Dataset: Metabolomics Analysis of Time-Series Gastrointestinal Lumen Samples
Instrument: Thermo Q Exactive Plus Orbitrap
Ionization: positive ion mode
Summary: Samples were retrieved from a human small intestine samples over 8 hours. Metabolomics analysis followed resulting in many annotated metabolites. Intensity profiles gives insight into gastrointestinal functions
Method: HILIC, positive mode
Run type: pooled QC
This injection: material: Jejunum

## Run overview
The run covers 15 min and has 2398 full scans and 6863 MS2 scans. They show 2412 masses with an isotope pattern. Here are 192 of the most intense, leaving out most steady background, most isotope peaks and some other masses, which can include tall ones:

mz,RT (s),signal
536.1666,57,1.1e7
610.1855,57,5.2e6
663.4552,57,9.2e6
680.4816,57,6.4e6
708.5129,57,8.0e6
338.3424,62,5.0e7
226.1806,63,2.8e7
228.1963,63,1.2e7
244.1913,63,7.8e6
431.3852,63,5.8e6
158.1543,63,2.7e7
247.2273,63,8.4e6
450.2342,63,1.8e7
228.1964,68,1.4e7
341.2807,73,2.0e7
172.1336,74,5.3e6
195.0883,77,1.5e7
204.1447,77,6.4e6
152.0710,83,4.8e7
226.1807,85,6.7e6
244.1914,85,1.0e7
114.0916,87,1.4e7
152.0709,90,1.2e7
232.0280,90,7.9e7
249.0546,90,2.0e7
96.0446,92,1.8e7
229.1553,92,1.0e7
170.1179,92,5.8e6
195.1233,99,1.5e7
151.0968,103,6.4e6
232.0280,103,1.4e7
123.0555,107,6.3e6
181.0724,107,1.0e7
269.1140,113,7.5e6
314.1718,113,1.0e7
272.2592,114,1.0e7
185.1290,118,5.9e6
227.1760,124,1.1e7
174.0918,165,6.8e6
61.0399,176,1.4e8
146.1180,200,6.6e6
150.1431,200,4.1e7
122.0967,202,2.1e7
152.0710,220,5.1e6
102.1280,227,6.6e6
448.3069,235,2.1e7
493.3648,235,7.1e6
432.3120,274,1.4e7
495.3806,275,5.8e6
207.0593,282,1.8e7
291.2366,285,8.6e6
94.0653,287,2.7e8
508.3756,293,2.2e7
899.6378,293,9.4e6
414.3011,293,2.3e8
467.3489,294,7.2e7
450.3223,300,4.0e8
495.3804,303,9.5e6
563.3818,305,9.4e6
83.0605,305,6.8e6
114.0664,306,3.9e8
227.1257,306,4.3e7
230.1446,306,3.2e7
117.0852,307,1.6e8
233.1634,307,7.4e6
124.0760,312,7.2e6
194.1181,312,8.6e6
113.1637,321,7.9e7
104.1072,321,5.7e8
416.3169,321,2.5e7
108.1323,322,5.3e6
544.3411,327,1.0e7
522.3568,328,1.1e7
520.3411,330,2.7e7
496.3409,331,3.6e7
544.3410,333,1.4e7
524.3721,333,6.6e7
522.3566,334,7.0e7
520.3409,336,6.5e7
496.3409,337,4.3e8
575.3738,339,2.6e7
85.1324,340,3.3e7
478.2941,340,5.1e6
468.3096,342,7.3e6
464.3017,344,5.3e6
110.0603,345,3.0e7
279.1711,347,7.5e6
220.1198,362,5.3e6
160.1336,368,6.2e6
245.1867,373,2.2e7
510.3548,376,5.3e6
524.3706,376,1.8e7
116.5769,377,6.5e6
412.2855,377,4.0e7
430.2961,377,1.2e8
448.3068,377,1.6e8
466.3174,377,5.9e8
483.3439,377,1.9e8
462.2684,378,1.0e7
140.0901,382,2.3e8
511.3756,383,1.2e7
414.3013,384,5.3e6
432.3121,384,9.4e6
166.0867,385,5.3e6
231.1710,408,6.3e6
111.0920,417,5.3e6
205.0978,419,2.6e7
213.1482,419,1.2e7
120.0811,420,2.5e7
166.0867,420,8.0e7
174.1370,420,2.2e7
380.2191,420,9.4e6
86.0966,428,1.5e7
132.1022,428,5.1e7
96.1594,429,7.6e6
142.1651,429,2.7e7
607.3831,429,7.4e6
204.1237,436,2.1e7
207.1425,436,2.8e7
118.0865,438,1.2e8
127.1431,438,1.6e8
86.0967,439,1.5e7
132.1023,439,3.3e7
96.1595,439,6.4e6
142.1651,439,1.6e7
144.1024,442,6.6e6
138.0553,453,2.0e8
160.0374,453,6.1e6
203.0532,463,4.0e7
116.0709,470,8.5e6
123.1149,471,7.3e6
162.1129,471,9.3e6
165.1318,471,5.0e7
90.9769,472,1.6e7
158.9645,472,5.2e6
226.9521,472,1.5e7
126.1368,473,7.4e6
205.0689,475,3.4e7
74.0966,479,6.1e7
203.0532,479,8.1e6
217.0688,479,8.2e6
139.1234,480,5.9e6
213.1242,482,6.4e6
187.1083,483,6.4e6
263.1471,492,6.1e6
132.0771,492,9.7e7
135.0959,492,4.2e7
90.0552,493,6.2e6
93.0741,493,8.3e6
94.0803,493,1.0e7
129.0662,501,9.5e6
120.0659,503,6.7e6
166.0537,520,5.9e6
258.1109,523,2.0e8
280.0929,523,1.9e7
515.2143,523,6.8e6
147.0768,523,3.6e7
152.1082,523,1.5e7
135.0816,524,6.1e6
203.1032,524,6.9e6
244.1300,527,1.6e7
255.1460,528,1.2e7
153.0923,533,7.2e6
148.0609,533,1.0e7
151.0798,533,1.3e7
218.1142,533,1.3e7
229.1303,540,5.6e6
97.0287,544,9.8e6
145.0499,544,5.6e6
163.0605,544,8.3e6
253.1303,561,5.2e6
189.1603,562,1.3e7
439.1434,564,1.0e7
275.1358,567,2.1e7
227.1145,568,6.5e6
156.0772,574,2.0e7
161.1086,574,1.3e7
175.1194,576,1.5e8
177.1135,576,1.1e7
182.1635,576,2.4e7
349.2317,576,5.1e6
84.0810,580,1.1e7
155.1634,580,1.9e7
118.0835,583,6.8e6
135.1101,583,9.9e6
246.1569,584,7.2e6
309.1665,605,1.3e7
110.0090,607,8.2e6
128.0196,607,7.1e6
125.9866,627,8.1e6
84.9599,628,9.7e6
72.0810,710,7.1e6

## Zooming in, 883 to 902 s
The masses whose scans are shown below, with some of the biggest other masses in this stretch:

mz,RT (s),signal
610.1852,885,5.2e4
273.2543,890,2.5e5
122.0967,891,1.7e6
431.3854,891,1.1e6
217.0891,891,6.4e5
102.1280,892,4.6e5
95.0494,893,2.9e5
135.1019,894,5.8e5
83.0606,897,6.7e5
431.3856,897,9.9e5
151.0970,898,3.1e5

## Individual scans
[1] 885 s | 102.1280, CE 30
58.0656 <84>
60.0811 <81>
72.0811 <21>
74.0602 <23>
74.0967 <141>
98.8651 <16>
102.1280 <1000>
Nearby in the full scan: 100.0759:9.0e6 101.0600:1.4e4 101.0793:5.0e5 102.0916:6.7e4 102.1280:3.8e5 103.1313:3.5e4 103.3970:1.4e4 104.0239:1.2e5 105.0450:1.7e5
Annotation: The ion is C6H16N+. Confidence 1.00. Class: Organonitrogen compounds.

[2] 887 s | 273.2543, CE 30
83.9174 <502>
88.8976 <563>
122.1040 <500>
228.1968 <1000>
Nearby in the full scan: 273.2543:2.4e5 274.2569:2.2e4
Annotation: Precursor loses C2H7N to 228.1968. Tentative composition C15H33N2O2+. This scan alone may not settle the call. Much of the strong signal is not assigned to this ion.

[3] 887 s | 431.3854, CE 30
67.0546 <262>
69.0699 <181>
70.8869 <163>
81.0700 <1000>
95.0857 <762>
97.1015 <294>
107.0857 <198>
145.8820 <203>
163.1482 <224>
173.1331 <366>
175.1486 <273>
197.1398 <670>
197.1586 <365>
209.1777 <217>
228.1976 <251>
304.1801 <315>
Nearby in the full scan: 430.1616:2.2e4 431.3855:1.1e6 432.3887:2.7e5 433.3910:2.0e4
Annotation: Low-mass fragments fit 173.1331 C13H17+, 97.1015 C7H13+, 95.0857 C7H11+, 81.0700 C6H9+, 67.0546 C5H7+. Formula: undetermined. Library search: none.

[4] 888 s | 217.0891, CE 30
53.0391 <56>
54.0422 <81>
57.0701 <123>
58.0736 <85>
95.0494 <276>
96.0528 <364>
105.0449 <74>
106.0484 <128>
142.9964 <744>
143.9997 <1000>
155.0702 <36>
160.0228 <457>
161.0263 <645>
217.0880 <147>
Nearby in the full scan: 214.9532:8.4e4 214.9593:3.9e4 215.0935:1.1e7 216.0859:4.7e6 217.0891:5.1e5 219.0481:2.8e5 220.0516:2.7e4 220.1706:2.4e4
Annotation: Probably not a sample metabolite as such: magnesium adduct ion, MgC4H16N3O4Na+. Confidence 0.55.

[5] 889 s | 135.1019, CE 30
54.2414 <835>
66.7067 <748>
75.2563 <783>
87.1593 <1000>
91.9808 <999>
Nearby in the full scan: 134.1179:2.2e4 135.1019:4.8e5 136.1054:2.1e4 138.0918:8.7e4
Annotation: The ion is C6H15O3+. This scan alone may not settle the call. Much of the strong signal is not assigned to this ion.

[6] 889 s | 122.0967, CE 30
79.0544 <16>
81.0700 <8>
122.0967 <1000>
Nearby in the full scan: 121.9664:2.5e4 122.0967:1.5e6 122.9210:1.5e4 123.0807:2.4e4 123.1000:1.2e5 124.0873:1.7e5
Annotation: The ion is C8H12N+. This scan alone may not settle the call. Confidence 0.98.

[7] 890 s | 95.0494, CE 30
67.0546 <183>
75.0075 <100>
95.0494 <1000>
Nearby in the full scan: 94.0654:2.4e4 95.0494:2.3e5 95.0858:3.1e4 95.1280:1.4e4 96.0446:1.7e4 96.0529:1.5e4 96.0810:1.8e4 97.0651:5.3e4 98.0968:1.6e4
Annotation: Precursor loses CO to 67.0546. Tentatively Phenol, Oc1ccccc1 (C6H6O, [M+H]+). This scan alone may not settle the call. Confidence 0.64.
Ranked candidates for C6H6O [M+H]+:
- Phenol, Oc1ccccc1: 0.64
- bicyclo[2.2.0]hex-5-en-2-one, O=C1CC2C=CC12: 0.03
- other: 0.33

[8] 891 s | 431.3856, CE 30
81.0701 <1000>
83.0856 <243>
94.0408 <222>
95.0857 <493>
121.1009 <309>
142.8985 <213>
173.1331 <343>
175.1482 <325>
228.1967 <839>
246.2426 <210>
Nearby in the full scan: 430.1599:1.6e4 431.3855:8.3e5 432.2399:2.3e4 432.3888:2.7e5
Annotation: Low-mass fragments fit 173.1331 C13H17+, 95.0857 C7H11+, 83.0856 C6H11+, 81.0701 C6H9+. Ranked ion formulas (unconfirmed): C24H51N2O4+, score 0.90. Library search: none.

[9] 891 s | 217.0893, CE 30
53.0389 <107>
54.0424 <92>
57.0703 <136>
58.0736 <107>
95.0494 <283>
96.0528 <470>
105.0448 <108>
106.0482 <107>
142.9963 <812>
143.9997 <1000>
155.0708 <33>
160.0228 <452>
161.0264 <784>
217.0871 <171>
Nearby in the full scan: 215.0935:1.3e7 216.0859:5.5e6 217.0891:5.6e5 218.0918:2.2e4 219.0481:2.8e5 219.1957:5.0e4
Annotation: Probably not a sample metabolite as such: magnesium adduct ion, MgC4H16N3O4Na+. Confidence 0.55.

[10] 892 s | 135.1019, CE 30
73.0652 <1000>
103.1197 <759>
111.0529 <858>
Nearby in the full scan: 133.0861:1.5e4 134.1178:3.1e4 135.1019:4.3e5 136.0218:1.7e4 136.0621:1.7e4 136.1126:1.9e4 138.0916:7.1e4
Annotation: Likely formula C6H14O3 ([M+H]+, ion C6H15O3+). Much of the strong signal is not assigned to this ion.

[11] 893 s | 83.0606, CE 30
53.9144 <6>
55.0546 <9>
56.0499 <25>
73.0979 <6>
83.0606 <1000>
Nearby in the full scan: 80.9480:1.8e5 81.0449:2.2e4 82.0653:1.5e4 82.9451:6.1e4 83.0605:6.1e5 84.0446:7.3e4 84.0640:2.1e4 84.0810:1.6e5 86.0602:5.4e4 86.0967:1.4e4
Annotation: Precursor loses HCN to 56.0499. Likely formula C4H6N2 ([M+H]+, ion C4H7N2+). Confidence 0.79.
Ranked candidates for C4H6N2 [M+H]+:
- Fomepizole, Cc1cn[nH]c1: 0.33
- 1-Methylimidazole, Cn1ccnc1: 0.06
- 2-Methylimidazole, Cc1ncc[nH]1: 0.06
- other: 0.55

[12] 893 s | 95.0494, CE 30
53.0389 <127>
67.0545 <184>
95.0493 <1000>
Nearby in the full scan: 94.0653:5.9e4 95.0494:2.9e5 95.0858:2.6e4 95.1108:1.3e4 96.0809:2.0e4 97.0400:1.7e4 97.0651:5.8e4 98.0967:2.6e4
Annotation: Precursor loses CO to 67.0545, C2H2O to 53.0389. Likely formula C6H6O ([M+H]+, ion C6H7O+). Confidence 0.86.
Ranked candidates for C6H6O [M+H]+:
- Phenol, Oc1ccccc1: 0.41
- bicyclo[2.2.0]hex-5-en-2-one, O=C1CC2C=CC12: 0.04
- other: 0.55

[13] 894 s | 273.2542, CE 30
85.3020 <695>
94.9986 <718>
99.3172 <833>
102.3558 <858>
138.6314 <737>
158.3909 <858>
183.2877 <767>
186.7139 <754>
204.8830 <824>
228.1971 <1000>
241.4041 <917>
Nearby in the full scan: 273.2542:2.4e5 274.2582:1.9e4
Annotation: Precursor loses C2H7N to 228.1971. Tentative composition C15H33N2O2+. This scan alone may not settle the call. Much of the strong signal is not assigned to this ion.

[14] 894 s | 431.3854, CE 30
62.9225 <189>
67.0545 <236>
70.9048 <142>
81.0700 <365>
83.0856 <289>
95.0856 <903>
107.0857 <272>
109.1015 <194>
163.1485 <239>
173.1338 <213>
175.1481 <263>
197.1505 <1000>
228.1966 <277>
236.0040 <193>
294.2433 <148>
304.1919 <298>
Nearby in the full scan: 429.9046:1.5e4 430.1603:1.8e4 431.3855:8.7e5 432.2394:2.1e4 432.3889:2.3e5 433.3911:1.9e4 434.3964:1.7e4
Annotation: Low-mass fragments fit 163.1485 C12H19+, 107.0857 C8H11+, 95.0856 C7H11+, 83.0856 C6H11+, 81.0700 C6H9+. Formula: undetermined. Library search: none.

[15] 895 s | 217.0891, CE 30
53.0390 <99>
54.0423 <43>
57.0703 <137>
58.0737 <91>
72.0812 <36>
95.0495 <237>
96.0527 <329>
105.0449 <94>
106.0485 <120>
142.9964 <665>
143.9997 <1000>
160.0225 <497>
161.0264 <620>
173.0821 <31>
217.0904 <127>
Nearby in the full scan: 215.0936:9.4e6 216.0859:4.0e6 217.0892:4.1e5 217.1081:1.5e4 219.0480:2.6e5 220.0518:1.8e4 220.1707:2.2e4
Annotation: Probably not a sample metabolite as such: magnesium adduct ion, MgC4H16N3O4Na+. Confidence 0.55.

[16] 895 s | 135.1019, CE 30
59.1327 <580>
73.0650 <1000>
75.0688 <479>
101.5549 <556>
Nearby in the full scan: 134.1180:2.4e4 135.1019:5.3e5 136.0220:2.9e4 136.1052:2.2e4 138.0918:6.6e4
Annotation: The ion is C6H15O3+. This scan alone may not settle the call. Much of the strong signal is not assigned to this ion.

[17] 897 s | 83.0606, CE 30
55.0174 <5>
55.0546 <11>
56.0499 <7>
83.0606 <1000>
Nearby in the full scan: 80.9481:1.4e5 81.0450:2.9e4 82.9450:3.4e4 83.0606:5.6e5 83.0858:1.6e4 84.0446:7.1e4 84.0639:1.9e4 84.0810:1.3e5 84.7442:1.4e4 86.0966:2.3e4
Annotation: Precursor loses HCN to 56.0499. Likely formula C4H6N2 ([M+H]+, ion C4H7N2+).

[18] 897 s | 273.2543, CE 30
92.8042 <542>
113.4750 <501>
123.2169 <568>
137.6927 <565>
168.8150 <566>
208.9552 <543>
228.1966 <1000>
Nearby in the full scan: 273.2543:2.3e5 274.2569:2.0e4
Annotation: Precursor loses C2H7N to 228.1966. Tentative composition C15H33N2O2+. Much of the strong signal is not assigned to this ion.

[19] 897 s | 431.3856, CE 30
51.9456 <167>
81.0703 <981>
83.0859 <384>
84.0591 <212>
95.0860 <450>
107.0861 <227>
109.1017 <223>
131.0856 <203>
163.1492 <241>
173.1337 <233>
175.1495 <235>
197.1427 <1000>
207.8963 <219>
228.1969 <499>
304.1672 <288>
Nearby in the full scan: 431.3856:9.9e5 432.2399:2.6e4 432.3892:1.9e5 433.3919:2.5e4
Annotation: Low-mass fragments fit 109.1017 C8H13+, 107.0861 C8H11+, 95.0860 C7H11+, 83.0859 C6H11+, 81.0703 C6H9+. Formula: undetermined. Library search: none.

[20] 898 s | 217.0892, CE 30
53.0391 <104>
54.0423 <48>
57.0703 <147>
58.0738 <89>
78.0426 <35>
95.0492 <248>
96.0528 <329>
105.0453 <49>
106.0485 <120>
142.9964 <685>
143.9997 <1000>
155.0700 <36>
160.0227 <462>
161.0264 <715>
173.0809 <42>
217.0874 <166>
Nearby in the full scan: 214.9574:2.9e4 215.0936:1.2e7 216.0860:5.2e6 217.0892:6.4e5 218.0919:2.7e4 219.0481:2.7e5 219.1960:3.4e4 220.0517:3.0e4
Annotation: Probably not a sample metabolite as such: magnesium adduct ion, MgC4H16N3O4Na+. Confidence 0.55.

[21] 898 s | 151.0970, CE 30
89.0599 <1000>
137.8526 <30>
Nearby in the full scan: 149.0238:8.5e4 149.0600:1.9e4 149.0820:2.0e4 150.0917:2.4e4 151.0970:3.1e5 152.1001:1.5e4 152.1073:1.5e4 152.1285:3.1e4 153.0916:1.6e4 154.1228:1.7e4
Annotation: Likely formula C6H14O4 ([M+H]+, ion C6H15O4+). Confidence 0.77.
Ranked candidates for C6H14O4 [M+H]+:
- Triethylene glycol, OCCOCCOCCO: 0.41
- other: 0.59

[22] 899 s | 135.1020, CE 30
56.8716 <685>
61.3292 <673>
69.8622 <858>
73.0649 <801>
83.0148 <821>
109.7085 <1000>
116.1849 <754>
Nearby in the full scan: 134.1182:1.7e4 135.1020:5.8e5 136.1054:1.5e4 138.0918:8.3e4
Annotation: The ion is C6H15O3+. This scan alone may not settle the call. Much of the strong signal is not assigned to this ion.

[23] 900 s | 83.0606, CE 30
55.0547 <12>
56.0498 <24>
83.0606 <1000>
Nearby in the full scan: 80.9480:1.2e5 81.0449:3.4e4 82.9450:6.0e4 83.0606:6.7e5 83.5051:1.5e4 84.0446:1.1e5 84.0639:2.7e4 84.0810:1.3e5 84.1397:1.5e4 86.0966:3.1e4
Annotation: Precursor loses HCN to 56.0498. Likely formula C4H6N2 ([M+H]+, ion C4H7N2+). Confidence 0.93.
Ranked candidates for C4H6N2 [M+H]+:
- Fomepizole, Cc1cn[nH]c1: 0.35
- 4-methylimidazole, Cc1cnc[nH]1: 0.05
- N-methylpyrazole, Cn1cccn1: 0.04
- 5-methyl-1H-pyrazole, Cc1ccn[nH]1: 0.03
- 1-Methylimidazole, Cn1ccnc1: 0.03
- other: 0.50

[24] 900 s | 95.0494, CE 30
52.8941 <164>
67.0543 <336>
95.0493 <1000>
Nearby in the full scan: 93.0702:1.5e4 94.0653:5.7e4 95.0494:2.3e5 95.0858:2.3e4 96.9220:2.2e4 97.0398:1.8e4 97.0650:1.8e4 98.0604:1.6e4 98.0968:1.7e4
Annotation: Precursor loses CO to 67.0543. The ion is C6H7O+. This scan alone may not settle the call. Confidence 0.94.

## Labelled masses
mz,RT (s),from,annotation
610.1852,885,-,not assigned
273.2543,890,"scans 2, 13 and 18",tentatively C15H33N2O2+ (the spectrum may be mixed)
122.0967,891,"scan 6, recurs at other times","probably C8H12N+ (perhaps background, or a peak's tail)"
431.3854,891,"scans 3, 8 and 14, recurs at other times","not assigned (perhaps background, or a peak's tail)"
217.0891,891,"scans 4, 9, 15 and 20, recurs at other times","probably a magnesium adduct ion (perhaps background, or a peak's tail)"
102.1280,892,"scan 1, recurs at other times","C6H16N+ (perhaps background, or a peak's tail)"
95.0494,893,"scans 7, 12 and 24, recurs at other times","tentatively Phenol, C6H6O [M+H]+ (perhaps background, or a peak's tail)"
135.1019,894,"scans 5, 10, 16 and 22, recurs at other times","probably C6H14O3 [M+H]+ (the spectrum may be mixed) (perhaps background, or a peak's tail)"
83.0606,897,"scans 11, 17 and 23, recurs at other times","probably C4H6N2 [M+H]+ (perhaps background, or a peak's tail)"
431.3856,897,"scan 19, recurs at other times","not assigned (perhaps background, or a peak's tail)"
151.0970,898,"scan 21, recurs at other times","probably C6H14O4 [M+H]+ (perhaps background, or a peak's tail)"